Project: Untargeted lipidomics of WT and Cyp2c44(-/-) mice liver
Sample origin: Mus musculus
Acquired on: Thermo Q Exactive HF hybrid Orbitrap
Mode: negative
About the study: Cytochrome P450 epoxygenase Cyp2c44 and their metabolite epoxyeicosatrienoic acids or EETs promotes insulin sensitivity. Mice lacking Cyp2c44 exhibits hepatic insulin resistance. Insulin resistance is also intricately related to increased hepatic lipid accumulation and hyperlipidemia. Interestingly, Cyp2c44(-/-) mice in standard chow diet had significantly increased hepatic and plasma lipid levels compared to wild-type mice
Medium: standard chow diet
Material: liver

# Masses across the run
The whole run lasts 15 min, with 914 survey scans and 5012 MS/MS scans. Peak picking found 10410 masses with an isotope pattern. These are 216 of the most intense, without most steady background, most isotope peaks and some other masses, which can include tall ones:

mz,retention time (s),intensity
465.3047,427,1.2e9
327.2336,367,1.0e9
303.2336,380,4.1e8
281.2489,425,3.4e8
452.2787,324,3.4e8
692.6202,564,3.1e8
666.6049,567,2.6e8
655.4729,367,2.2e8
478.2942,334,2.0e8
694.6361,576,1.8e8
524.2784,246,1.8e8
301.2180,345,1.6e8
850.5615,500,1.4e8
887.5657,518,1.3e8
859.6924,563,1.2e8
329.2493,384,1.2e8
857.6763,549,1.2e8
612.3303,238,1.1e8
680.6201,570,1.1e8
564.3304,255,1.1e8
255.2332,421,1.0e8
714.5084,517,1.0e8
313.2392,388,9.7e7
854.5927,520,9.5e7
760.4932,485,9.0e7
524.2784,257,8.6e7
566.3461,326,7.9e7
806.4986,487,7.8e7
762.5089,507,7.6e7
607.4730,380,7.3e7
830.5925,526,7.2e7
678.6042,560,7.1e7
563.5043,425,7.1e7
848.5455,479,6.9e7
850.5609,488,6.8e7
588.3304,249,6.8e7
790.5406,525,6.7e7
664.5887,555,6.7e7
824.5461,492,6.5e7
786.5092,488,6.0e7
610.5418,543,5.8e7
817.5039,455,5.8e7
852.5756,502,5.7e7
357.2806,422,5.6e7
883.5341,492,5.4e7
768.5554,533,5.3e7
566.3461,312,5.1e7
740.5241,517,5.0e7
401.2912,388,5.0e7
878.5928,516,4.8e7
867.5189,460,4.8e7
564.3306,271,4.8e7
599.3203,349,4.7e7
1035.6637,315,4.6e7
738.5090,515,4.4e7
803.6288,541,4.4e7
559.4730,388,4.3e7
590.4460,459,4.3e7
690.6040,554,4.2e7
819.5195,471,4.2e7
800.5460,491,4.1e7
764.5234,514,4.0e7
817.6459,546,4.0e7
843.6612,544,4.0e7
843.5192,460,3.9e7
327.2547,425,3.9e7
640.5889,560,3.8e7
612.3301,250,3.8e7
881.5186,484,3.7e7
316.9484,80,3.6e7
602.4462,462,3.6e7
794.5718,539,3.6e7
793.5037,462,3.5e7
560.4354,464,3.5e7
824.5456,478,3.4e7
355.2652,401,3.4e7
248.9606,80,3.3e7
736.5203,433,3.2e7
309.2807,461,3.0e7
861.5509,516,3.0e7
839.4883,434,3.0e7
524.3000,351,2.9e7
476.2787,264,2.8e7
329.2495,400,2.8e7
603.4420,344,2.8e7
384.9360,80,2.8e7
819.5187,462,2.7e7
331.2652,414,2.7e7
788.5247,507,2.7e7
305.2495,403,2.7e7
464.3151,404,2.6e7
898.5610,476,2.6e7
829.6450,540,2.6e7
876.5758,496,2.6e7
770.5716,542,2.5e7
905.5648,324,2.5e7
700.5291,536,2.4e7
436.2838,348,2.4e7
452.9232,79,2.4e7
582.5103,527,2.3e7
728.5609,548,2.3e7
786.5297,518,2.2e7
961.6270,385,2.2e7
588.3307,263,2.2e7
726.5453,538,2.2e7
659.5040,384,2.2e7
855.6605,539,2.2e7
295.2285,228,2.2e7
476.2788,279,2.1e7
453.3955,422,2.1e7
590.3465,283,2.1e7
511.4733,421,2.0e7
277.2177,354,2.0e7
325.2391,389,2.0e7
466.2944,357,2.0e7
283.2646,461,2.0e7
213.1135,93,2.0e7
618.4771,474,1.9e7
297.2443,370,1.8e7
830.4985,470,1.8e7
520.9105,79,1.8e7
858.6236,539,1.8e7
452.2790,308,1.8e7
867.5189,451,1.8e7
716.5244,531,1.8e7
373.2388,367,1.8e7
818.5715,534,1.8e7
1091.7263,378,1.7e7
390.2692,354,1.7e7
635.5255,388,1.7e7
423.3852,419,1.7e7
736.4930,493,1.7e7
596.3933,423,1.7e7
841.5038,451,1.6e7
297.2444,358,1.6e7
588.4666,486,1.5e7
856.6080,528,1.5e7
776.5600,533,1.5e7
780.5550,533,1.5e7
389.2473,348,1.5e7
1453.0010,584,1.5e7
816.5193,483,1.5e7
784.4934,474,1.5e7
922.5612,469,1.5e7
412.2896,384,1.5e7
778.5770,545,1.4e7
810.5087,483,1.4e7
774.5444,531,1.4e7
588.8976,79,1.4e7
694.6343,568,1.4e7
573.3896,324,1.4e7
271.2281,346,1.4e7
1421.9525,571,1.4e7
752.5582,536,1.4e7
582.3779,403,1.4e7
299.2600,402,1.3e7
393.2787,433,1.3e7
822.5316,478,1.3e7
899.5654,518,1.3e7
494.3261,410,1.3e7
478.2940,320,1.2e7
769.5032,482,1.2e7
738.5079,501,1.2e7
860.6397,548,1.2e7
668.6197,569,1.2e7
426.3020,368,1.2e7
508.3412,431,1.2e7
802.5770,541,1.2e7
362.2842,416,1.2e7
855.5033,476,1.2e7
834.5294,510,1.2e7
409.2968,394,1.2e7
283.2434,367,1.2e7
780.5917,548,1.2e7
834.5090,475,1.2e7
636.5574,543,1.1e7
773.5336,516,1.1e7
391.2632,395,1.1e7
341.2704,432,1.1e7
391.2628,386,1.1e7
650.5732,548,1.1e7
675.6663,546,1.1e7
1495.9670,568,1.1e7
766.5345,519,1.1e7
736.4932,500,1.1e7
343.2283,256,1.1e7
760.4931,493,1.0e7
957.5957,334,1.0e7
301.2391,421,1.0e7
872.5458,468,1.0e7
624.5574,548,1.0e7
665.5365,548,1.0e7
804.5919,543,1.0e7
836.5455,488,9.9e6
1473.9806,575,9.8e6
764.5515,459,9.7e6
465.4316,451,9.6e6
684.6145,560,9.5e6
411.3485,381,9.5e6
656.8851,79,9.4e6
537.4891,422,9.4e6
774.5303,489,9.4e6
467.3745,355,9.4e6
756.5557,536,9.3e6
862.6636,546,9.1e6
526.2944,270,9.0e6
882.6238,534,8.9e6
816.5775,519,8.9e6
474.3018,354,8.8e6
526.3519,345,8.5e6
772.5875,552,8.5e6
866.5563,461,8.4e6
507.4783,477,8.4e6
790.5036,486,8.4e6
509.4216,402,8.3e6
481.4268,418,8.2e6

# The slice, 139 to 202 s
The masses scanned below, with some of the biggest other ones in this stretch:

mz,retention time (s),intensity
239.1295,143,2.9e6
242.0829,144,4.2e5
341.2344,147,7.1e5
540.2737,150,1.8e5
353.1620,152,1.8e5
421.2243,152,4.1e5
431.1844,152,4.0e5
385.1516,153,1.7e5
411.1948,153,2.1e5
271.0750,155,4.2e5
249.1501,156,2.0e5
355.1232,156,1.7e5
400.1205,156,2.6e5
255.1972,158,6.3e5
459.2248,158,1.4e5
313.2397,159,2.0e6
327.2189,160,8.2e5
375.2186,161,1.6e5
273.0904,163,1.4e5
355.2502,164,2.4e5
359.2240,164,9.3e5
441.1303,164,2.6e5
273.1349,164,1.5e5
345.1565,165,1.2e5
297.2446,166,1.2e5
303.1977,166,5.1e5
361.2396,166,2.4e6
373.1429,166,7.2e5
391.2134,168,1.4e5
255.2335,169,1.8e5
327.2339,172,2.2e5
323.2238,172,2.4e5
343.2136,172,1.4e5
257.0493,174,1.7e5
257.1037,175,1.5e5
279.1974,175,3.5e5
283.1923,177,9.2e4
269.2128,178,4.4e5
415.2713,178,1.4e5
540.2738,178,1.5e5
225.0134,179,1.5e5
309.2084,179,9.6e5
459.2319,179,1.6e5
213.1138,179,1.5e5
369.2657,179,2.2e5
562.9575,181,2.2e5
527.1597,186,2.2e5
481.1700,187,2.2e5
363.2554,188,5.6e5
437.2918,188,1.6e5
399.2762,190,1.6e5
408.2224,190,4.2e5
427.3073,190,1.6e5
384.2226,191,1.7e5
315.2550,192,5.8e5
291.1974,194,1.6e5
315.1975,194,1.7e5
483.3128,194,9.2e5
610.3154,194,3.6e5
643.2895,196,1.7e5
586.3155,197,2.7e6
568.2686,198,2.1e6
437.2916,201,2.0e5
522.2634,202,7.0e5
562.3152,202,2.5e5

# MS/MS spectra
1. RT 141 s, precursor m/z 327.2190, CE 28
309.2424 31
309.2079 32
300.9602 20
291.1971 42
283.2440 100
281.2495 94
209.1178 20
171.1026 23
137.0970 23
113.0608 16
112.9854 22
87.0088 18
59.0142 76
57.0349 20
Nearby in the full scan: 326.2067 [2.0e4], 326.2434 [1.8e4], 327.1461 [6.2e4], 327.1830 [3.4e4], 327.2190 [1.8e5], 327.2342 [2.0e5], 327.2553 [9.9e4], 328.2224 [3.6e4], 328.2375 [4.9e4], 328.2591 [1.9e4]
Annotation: Neutral losses: H2O to 309.2079, 2 H2O to 291.1971. Fragments with one fitting formula: 113.0608 C6H9O2-, 87.0088 C3H3O3-, 59.0142 C2H3O2-, 57.0349 C3H5O-. Formula: undetermined. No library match. The spectrum may be mixed.

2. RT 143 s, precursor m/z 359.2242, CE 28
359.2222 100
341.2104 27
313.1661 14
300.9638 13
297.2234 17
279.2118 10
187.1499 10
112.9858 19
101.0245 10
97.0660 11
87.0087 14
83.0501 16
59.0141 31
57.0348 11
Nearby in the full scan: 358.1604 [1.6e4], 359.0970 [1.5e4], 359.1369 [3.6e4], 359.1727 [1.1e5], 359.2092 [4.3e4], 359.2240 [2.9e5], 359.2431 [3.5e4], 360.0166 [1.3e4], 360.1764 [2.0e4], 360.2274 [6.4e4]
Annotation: Tentative composition C22H31O4-. Confidence 0.79.
Peak assignments: 359.2222: C22H31O4- precursor; 297.2234: C21H29O- (CH2O3 lost); 279.2118: C21H27- (CH4O4 lost); 187.1499: C14H19- (C8H12O4 lost); 101.0245: C4H5O3-; 97.0660: C6H9O-; 87.0087: C3H3O3-; 83.0501: C5H7O-; 59.0141: C2H3O2-; 57.0348: C3H5O-

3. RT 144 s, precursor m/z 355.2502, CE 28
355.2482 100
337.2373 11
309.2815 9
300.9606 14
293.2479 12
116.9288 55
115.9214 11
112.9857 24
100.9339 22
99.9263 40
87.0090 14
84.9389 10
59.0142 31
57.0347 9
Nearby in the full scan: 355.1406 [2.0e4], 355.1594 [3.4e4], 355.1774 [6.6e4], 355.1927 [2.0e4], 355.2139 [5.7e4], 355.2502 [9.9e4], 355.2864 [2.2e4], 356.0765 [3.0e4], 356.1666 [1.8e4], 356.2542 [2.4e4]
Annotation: Tentative composition C20H35O5-. This scan alone may not settle the call. The spectrum may be mixed.

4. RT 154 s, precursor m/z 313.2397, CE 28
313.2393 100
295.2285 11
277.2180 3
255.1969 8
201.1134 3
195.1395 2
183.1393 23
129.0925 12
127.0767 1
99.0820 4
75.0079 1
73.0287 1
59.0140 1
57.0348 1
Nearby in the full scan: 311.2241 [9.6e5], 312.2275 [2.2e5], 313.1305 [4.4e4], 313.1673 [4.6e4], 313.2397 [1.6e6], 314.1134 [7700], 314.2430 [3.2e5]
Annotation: C18H34O4, [M-H]-: FA 18:1;O2 or an isomer (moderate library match). Only the carbons, unsaturation and extra oxygens of the chain are known. Belongs to fatty acid.
Peak assignments: 313.2393: C18H33O4- precursor; 295.2285: C18H31O3- (H2O lost); 277.2180: C18H29O2- (2 H2O lost); 195.1395: C12H19O2- (C6H14O2 lost); 183.1393: C11H19O2- (C7H14O2 lost); 129.0925: C7H13O2- (C11H20O2 lost); 127.0767: C7H11O2- (C11H22O2 lost); 99.0820: C6H11O-

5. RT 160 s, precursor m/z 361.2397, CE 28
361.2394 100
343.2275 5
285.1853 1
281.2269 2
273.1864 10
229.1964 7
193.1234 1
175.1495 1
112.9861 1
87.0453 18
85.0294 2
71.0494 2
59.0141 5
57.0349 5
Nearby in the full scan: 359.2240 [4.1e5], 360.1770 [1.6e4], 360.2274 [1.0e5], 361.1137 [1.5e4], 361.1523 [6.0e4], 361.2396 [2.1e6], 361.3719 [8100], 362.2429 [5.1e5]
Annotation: Lipid FA 22:5;O2 (C22H34O4, [M-H]-), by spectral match. Compound class: fatty acid.
Peak assignments: 361.2394: C22H33O4- precursor; 343.2275: C22H31O3- (H2O lost); 285.1853: C19H25O2- (C3H8O2 lost); 281.2269: C21H29- (CH4O4 lost); 273.1864: C18H25O2- (C4H8O2 lost); 229.1964: C17H25- (C5H8O4 lost); 175.1495: C13H19- (C9H14O4 lost); 87.0453: C4H7O2-; 85.0294: C4H5O2-; 71.0494: C4H7O-; 59.0141: C2H3O2-; 57.0349: C3H5O-

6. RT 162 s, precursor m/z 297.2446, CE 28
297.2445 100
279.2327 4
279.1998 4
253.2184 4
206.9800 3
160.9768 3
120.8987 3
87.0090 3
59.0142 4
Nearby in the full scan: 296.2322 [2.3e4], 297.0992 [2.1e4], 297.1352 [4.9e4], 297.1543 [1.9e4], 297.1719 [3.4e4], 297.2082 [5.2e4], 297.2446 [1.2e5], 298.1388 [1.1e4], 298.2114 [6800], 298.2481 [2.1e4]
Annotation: Tentative composition C18H33O3-. Confidence 0.75. The spectrum may be mixed.
Peak assignments: 297.2445: C18H33O3- precursor; 279.2327: C18H31O2- (H2O lost); 253.2184: C16H29O2- (C2H4O lost); 87.0090: C3H3O3-; 59.0142: C2H3O2-

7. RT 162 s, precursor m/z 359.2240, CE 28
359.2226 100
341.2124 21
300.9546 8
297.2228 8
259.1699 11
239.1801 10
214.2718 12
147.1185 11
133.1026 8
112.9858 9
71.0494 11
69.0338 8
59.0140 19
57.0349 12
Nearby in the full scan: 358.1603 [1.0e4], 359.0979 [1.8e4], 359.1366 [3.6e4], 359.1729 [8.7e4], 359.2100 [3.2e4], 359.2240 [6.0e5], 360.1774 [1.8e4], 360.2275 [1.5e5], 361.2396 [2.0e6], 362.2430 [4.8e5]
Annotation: C22H31O4-; most likely C22H32O4 as [M-H]-. No structure assigned. Confidence 0.94.
Peak assignments: 359.2226: C22H31O4- precursor; 341.2124: C22H29O3- (H2O lost); 297.2228: C21H29O- (CH2O3 lost); 259.1699: C17H23O2- (C5H8O2 lost); 239.1801: C18H23- (C4H8O4 lost); 147.1185: C11H15-; 133.1026: C10H13-; 71.0494: C4H7O-; 69.0338: C4H5O-; 59.0140: C2H3O2-; 57.0349: C3H5O-

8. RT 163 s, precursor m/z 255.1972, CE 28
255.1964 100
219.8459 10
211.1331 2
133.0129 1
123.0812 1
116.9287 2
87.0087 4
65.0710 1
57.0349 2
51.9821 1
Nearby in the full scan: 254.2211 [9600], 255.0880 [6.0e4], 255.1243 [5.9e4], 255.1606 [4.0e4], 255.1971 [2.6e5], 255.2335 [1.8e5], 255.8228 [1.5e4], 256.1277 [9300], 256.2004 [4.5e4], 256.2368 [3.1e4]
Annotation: Appears at about the same time as scan 4, whose fragments include this mass, so it may be a piece formed before the scan. From this scan alone: Fragments with one fitting formula: 87.0087 C3H3O3-, 57.0349 C3H5O-. Formula: undetermined. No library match. The spectrum may be mixed.

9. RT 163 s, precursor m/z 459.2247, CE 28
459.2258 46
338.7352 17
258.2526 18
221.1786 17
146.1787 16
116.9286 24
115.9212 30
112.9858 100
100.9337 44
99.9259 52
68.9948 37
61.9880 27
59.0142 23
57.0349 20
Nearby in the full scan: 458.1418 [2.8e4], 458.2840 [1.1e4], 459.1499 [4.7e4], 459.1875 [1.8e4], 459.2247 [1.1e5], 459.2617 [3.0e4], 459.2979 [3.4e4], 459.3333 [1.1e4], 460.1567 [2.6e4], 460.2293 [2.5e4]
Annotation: Fragments with one fitting formula: 59.0142 C2H3O2-, 57.0349 C3H5O-. Formula: undetermined. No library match. The spectrum may be mixed.

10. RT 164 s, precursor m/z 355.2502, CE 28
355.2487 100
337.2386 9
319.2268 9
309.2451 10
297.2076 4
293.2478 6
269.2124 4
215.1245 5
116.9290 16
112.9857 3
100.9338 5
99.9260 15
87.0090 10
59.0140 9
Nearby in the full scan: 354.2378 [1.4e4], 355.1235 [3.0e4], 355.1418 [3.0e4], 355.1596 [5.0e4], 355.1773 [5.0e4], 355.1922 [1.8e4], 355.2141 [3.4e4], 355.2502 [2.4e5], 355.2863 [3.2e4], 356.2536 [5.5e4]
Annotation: Tentative composition C20H35O5-. This scan alone may not settle the call. The spectrum may be mixed.

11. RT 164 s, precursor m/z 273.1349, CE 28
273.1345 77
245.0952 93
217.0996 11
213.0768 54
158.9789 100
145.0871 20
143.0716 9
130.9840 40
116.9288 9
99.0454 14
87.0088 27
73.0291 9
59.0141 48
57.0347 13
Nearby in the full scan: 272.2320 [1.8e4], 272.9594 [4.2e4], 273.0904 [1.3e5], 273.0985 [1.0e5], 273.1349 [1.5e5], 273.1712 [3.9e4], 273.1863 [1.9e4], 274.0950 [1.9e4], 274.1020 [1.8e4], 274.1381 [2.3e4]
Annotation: Tentative composition C13H21O6-. The spectrum may be mixed.

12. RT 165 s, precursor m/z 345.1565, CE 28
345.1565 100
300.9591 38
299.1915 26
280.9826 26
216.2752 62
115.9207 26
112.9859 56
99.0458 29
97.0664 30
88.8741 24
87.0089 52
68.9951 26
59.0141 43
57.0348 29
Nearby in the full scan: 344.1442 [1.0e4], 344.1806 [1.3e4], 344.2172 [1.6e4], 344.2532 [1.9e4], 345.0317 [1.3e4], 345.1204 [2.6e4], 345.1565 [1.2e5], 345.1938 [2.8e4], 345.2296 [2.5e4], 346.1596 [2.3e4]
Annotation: Tentative composition C16H25O8-. This spectrum alone may not be enough to confirm it. The spectrum may be mixed.

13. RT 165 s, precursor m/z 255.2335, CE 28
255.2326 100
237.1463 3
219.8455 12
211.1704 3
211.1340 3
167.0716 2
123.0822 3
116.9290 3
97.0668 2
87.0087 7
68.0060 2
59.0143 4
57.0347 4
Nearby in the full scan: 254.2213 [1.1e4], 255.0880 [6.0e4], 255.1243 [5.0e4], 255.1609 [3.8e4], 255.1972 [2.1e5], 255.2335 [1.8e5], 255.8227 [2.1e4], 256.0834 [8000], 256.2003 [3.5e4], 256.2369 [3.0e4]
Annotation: C16H31O2-; most likely C16H32O2 as [M-H]-. No structure assigned. The spectrum may be mixed.

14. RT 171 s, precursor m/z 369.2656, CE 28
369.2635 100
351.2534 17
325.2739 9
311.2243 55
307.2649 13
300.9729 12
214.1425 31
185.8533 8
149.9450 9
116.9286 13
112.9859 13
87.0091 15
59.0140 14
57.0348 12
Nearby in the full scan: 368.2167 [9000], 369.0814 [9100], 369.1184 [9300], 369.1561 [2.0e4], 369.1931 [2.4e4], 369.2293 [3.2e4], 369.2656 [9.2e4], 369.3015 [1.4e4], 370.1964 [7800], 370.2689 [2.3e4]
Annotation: Tentative composition C21H37O5-. This scan alone may not settle the call. Confidence 0.78. The spectrum may be mixed.
Peak assignments: 369.2635: C21H37O5- precursor; 351.2534: C21H35O4- (H2O lost); 325.2739: C20H37O3- (CO2 lost); 311.2243: C18H31O4- (C3H6O lost); 307.2649: C20H35O2- (CH2O3 lost); 87.0091: C3H3O3-; 59.0140: C2H3O2-; 57.0348: C3H5O-

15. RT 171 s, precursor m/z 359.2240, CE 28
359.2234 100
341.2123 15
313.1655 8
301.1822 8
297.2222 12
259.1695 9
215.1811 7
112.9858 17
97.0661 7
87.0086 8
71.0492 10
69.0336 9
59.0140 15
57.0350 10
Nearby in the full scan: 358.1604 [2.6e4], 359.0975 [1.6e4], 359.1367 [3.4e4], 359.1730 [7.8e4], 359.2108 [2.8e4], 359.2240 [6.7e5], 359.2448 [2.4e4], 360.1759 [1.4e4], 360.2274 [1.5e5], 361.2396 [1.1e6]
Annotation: C22H31O4-; most likely C22H32O4 as [M-H]-. No structure assigned. Confidence 0.90.
Peak assignments: 359.2234: C22H31O4- precursor; 341.2123: C22H29O3- (H2O lost); 301.1822: C19H25O3- (C3H6O lost); 297.2222: C21H29O- (CH2O3 lost); 215.1811: C16H23- (C6H8O4 lost); 97.0661: C6H9O-; 87.0086: C3H3O3-; 59.0140: C2H3O2-; 57.0350: C3H5O-

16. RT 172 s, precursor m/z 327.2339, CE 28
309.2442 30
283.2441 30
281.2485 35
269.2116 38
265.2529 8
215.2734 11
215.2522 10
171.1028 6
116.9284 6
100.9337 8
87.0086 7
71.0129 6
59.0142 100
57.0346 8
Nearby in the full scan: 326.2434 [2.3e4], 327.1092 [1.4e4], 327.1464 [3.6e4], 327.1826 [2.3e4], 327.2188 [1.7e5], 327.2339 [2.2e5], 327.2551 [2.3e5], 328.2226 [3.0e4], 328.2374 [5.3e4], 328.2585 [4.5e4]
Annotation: Tentative composition C22H31O2-. This spectrum alone may not be enough to confirm it. Confidence 0.69. The spectrum may be mixed.
Peak assignments: 283.2441: C21H31- (CO2 lost); 59.0142: C2H3O2-; 57.0346: C3H5O-

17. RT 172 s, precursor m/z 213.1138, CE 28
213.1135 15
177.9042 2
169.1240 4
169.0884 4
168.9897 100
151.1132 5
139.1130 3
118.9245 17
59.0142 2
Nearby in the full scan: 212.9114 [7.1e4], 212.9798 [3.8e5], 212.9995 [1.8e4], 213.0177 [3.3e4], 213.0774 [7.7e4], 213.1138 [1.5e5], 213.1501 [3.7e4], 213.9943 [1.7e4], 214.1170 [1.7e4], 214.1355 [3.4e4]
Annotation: The ion is C11H17O4-. This ion alone may not settle the call. Some main peaks are unassigned, so the spectrum may be mixed. The spectrum may be mixed.

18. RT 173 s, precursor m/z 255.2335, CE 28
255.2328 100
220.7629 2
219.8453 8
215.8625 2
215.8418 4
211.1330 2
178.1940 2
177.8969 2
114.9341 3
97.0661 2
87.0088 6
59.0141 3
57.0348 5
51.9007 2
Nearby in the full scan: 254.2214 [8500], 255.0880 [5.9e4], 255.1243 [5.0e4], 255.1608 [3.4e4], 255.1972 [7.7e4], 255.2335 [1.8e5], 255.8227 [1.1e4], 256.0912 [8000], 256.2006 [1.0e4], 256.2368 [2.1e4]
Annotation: Tentative composition C16H31O2-. The spectrum may be mixed.

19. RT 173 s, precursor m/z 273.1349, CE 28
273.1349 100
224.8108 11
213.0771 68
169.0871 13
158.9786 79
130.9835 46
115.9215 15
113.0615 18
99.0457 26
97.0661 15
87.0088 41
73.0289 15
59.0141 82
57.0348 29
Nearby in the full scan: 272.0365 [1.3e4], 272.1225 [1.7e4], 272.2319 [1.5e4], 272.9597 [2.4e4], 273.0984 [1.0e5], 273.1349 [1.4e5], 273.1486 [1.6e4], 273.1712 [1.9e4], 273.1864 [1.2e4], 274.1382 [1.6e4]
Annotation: Tentative composition C13H21O6-. Confidence 0.51. The spectrum may be mixed.
Peak assignments: 273.1349: C13H21O6- precursor; 213.0771: C10H13O5- (C3H8O lost); 169.0871: C9H13O3- (C4H8O3 lost); 113.0615: C6H9O2- (C7H12O4 lost); 99.0457: C5H7O2- (C8H14O4 lost); 97.0661: C6H9O- (C7H12O5 lost); 87.0088: C3H3O3- (C10H18O3 lost); 73.0289: C3H5O2-; 59.0141: C2H3O2-; 57.0348: C3H5O-

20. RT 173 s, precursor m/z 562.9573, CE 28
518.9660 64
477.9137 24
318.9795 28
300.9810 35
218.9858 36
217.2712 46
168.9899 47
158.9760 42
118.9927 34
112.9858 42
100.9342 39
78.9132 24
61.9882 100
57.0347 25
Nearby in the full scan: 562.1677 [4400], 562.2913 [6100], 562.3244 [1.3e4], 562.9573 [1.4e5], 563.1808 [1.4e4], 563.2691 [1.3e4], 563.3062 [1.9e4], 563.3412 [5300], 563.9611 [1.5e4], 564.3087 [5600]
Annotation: Reads as inorganic or metal-containing ion. Confidence 0.80.

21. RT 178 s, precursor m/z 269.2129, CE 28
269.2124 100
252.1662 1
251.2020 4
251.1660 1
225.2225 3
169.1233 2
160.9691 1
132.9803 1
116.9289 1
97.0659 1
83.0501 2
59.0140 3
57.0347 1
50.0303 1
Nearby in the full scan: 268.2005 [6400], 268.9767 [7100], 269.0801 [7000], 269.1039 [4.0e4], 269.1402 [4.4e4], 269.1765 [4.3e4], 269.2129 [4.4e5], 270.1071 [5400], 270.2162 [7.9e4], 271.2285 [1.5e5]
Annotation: C16H29O3-; most likely C16H30O3 as [M-H]-. No structure assigned. Confidence 0.94. Class: Fatty Acyls.
Peak assignments: 269.2124: C16H29O3- precursor; 251.2020: C16H27O2- (H2O lost); 225.2225: C15H29O- (CO2 lost); 169.1233: C10H17O2- (C6H12O lost); 97.0659: C6H9O- (C10H20O2 lost); 83.0501: C5H7O- (C11H22O2 lost); 59.0140: C2H3O2-; 57.0347: C3H5O-

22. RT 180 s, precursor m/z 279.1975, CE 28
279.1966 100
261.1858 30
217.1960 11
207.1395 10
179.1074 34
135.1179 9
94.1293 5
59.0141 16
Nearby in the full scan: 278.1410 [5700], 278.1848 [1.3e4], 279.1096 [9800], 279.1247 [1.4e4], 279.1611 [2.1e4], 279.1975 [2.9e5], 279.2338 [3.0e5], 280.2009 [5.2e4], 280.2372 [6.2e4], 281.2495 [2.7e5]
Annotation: [M-H]- of FA 17:3;O, C17H28O3; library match, given at the level the spectrum supports. (fatty acid).
Peak assignments: 279.1966: C17H27O3- precursor; 261.1858: C17H25O2- (H2O lost); 217.1960: C16H25- (CH2O3 lost); 179.1074: C11H15O2- (C6H12O lost); 135.1179: C10H15- (C7H12O3 lost); 59.0141: C2H3O2-

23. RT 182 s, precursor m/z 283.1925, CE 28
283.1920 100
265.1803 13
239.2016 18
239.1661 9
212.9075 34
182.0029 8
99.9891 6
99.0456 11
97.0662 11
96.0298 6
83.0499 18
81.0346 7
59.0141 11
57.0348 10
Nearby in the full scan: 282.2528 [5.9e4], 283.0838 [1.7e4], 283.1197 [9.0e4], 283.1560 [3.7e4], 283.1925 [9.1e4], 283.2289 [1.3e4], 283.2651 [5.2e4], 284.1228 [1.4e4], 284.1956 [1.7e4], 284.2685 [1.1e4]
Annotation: Tentative composition C16H27O4-. Confidence 0.87. The spectrum may be mixed.
Peak assignments: 283.1920: C16H27O4- precursor; 265.1803: C16H25O3- (H2O lost); 239.2016: C15H27O2- (CO2 lost); 239.1661: C14H23O3- (C2H4O lost); 99.0456: C5H7O2- (C11H20O2 lost); 97.0662: C6H9O- (C10H18O3 lost); 83.0499: C5H7O-; 81.0346: C5H5O-; 59.0141: C2H3O2-; 57.0348: C3H5O-
Structure candidates for C16H28O4 [M-H]-, most likely first: 10-Hexyl-11,12-dioxatricyclo[7.2.1.01,6]dodecane-2,3-diol, CCCCCCC1OC23OC1CCC2CCC(O)C3O: 0.09; Koninginin A, CCCCCCC1OC23OC1CCC2C(O)CCC3O: 0.06; Koninginin C, CCCCCCC1OC23OC1CCC2CC(O)CC3O: 0.04; something else: 0.81

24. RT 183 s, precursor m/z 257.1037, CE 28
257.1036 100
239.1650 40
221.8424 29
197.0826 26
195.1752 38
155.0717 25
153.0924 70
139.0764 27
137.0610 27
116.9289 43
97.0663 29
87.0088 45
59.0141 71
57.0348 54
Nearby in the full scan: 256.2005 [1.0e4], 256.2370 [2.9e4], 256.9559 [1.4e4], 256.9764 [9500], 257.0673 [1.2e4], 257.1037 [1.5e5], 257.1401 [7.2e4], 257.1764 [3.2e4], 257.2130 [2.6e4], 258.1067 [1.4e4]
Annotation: The ion is C12H17O6-. Confidence 0.99.
Peak assignments: 257.1036: C12H17O6- precursor; 197.0826: C10H13O4- (C2H4O2 lost); 155.0717: C8H11O3- (C4H6O3 lost); 153.0924: C9H13O2- (C3H4O4 lost); 139.0764: C8H11O2- (C4H6O4 lost); 137.0610: C8H9O2- (C4H8O4 lost); 97.0663: C6H9O- (C6H8O5 lost); 87.0088: C3H3O3- (C9H14O3 lost); 59.0141: C2H3O2- (C10H14O4 lost); 57.0348: C3H5O-

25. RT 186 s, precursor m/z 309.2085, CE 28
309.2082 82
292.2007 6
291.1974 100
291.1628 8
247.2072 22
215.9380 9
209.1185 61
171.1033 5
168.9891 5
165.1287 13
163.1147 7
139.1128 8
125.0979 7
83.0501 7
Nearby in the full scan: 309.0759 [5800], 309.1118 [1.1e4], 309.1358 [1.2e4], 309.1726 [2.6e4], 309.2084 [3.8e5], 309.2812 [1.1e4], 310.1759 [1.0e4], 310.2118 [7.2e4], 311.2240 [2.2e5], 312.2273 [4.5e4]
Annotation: The ion is C18H29O4-. Confidence 1.00. Class: Fatty Acyls.
Peak assignments: 309.2082: C18H29O4- precursor; 291.1974: C18H27O3- (H2O lost); 247.2072: C17H27O- (CH2O3 lost); 209.1185: C12H17O3- (C6H12O lost); 171.1033: C9H15O3- (C9H14O lost); 165.1287: C11H17O- (C7H12O3 lost); 139.1128: C9H15O- (C9H14O3 lost); 125.0979: C8H13O- (C10H16O3 lost); 83.0501: C5H7O-

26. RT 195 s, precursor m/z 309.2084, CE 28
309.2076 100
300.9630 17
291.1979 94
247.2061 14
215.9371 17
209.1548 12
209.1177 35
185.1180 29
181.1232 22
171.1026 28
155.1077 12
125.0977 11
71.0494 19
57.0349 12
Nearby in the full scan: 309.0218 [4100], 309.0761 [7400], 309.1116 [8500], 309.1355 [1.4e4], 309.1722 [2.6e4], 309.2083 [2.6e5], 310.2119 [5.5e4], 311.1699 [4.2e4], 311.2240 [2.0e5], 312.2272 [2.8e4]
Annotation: The ion is C18H29O4-. Confidence 1.00.
Peak assignments: 309.2076: C18H29O4- precursor; 291.1979: C18H27O3- (H2O lost); 247.2061: C17H27O- (CH2O3 lost); 209.1548: C13H21O2- (C5H8O2 lost); 209.1177: C12H17O3- (C6H12O lost); 185.1180: C10H17O3- (C8H12O lost); 181.1232: C11H17O2- (C7H12O2 lost); 171.1026: C9H15O3- (C9H14O lost); 155.1077: C9H15O2- (C9H14O2 lost); 125.0977: C8H13O- (C10H16O3 lost); 71.0494: C4H7O-; 57.0349: C3H5O-

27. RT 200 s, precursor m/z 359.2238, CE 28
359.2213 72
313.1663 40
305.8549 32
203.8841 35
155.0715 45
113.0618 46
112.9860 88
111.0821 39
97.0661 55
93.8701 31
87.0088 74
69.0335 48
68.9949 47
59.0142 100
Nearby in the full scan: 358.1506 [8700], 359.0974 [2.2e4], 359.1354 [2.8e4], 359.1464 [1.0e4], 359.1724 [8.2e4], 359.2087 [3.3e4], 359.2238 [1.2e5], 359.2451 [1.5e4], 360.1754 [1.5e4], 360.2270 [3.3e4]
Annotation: Tentative composition C22H31O4-. Confidence 0.85. The spectrum may be mixed.
Peak assignments: 359.2213: C22H31O4- precursor; 155.0715: C8H11O3-; 113.0618: C6H9O2-; 111.0821: C7H11O-; 97.0661: C6H9O-; 87.0088: C3H3O3-; 59.0142: C2H3O2-

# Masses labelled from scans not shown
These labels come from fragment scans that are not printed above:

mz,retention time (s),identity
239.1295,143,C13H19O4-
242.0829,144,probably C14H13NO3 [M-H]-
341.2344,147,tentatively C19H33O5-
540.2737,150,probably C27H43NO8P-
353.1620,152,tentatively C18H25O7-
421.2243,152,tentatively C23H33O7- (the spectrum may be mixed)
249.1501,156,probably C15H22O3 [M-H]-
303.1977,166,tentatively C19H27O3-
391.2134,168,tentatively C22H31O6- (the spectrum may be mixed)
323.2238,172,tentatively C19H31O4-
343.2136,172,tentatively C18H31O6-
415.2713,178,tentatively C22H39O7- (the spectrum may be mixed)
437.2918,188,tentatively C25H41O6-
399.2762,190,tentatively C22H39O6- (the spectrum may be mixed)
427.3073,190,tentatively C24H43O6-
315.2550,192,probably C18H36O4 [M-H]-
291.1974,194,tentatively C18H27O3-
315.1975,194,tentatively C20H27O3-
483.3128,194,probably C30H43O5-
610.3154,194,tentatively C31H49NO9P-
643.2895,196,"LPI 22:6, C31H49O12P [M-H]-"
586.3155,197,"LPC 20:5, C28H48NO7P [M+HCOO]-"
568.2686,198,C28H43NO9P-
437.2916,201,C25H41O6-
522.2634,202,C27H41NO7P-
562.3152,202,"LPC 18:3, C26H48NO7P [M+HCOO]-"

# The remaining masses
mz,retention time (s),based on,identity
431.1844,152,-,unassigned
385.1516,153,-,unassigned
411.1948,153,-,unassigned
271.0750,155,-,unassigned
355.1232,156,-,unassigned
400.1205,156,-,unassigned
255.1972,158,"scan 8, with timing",probably an in-source fragment of the molecule that gives 313.2397 (tentatively FA 18:1;O2 or an isomer)
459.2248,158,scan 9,unassigned
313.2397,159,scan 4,"tentatively FA 18:1;O2 or an isomer, C18H34O4 [M-H]-"
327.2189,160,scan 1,unassigned
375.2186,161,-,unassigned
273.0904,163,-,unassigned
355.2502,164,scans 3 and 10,tentatively C20H35O5- (the spectrum may be mixed)
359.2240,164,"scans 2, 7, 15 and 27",probably C22H32O4 [M-H]-
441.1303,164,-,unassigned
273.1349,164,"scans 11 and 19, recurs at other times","tentatively C13H21O6- (the spectrum may be mixed) (perhaps background, or a peak's tail)"
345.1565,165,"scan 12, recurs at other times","tentatively C16H25O8- (the spectrum may be mixed) (perhaps background, or a peak's tail)"
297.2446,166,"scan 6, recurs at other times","tentatively C18H33O3- (the spectrum may be mixed) (perhaps background, or a peak's tail)"
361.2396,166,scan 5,"putatively FA 22:5;O2, C22H34O4 [M-H]-"
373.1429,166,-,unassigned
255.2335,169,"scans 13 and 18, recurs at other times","probably C16H32O2 [M-H]- (the spectrum may be mixed) (perhaps background, or a peak's tail)"
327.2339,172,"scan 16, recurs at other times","tentatively C22H31O2- (the spectrum may be mixed) (perhaps background, or a peak's tail)"
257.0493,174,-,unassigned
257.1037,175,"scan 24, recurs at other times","C12H17O6- (perhaps background, or a peak's tail)"
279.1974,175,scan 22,"putatively FA 17:3;O, C17H28O3 [M-H]-"
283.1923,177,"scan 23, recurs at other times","tentatively C16H27O4- (the spectrum may be mixed) (perhaps background, or a peak's tail)"
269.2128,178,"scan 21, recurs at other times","probably C16H30O3 [M-H]- (perhaps background, or a peak's tail)"
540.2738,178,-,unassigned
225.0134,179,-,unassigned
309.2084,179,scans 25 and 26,C18H29O4-
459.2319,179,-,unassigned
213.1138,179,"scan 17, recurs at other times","probably C11H17O4- (the spectrum may be mixed) (perhaps background, or a peak's tail)"
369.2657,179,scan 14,tentatively C21H37O5- (the spectrum may be mixed)
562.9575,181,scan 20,probably an inorganic or metal-containing ion
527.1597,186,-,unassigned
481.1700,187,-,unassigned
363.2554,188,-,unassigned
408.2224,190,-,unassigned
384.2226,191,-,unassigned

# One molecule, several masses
- At 159 s, 2 masses probably come from one molecule, tentatively FA 18:1;O2 or an isomer (C18H34O4): 313.2397 [M-H]- and 255.1972 fragment.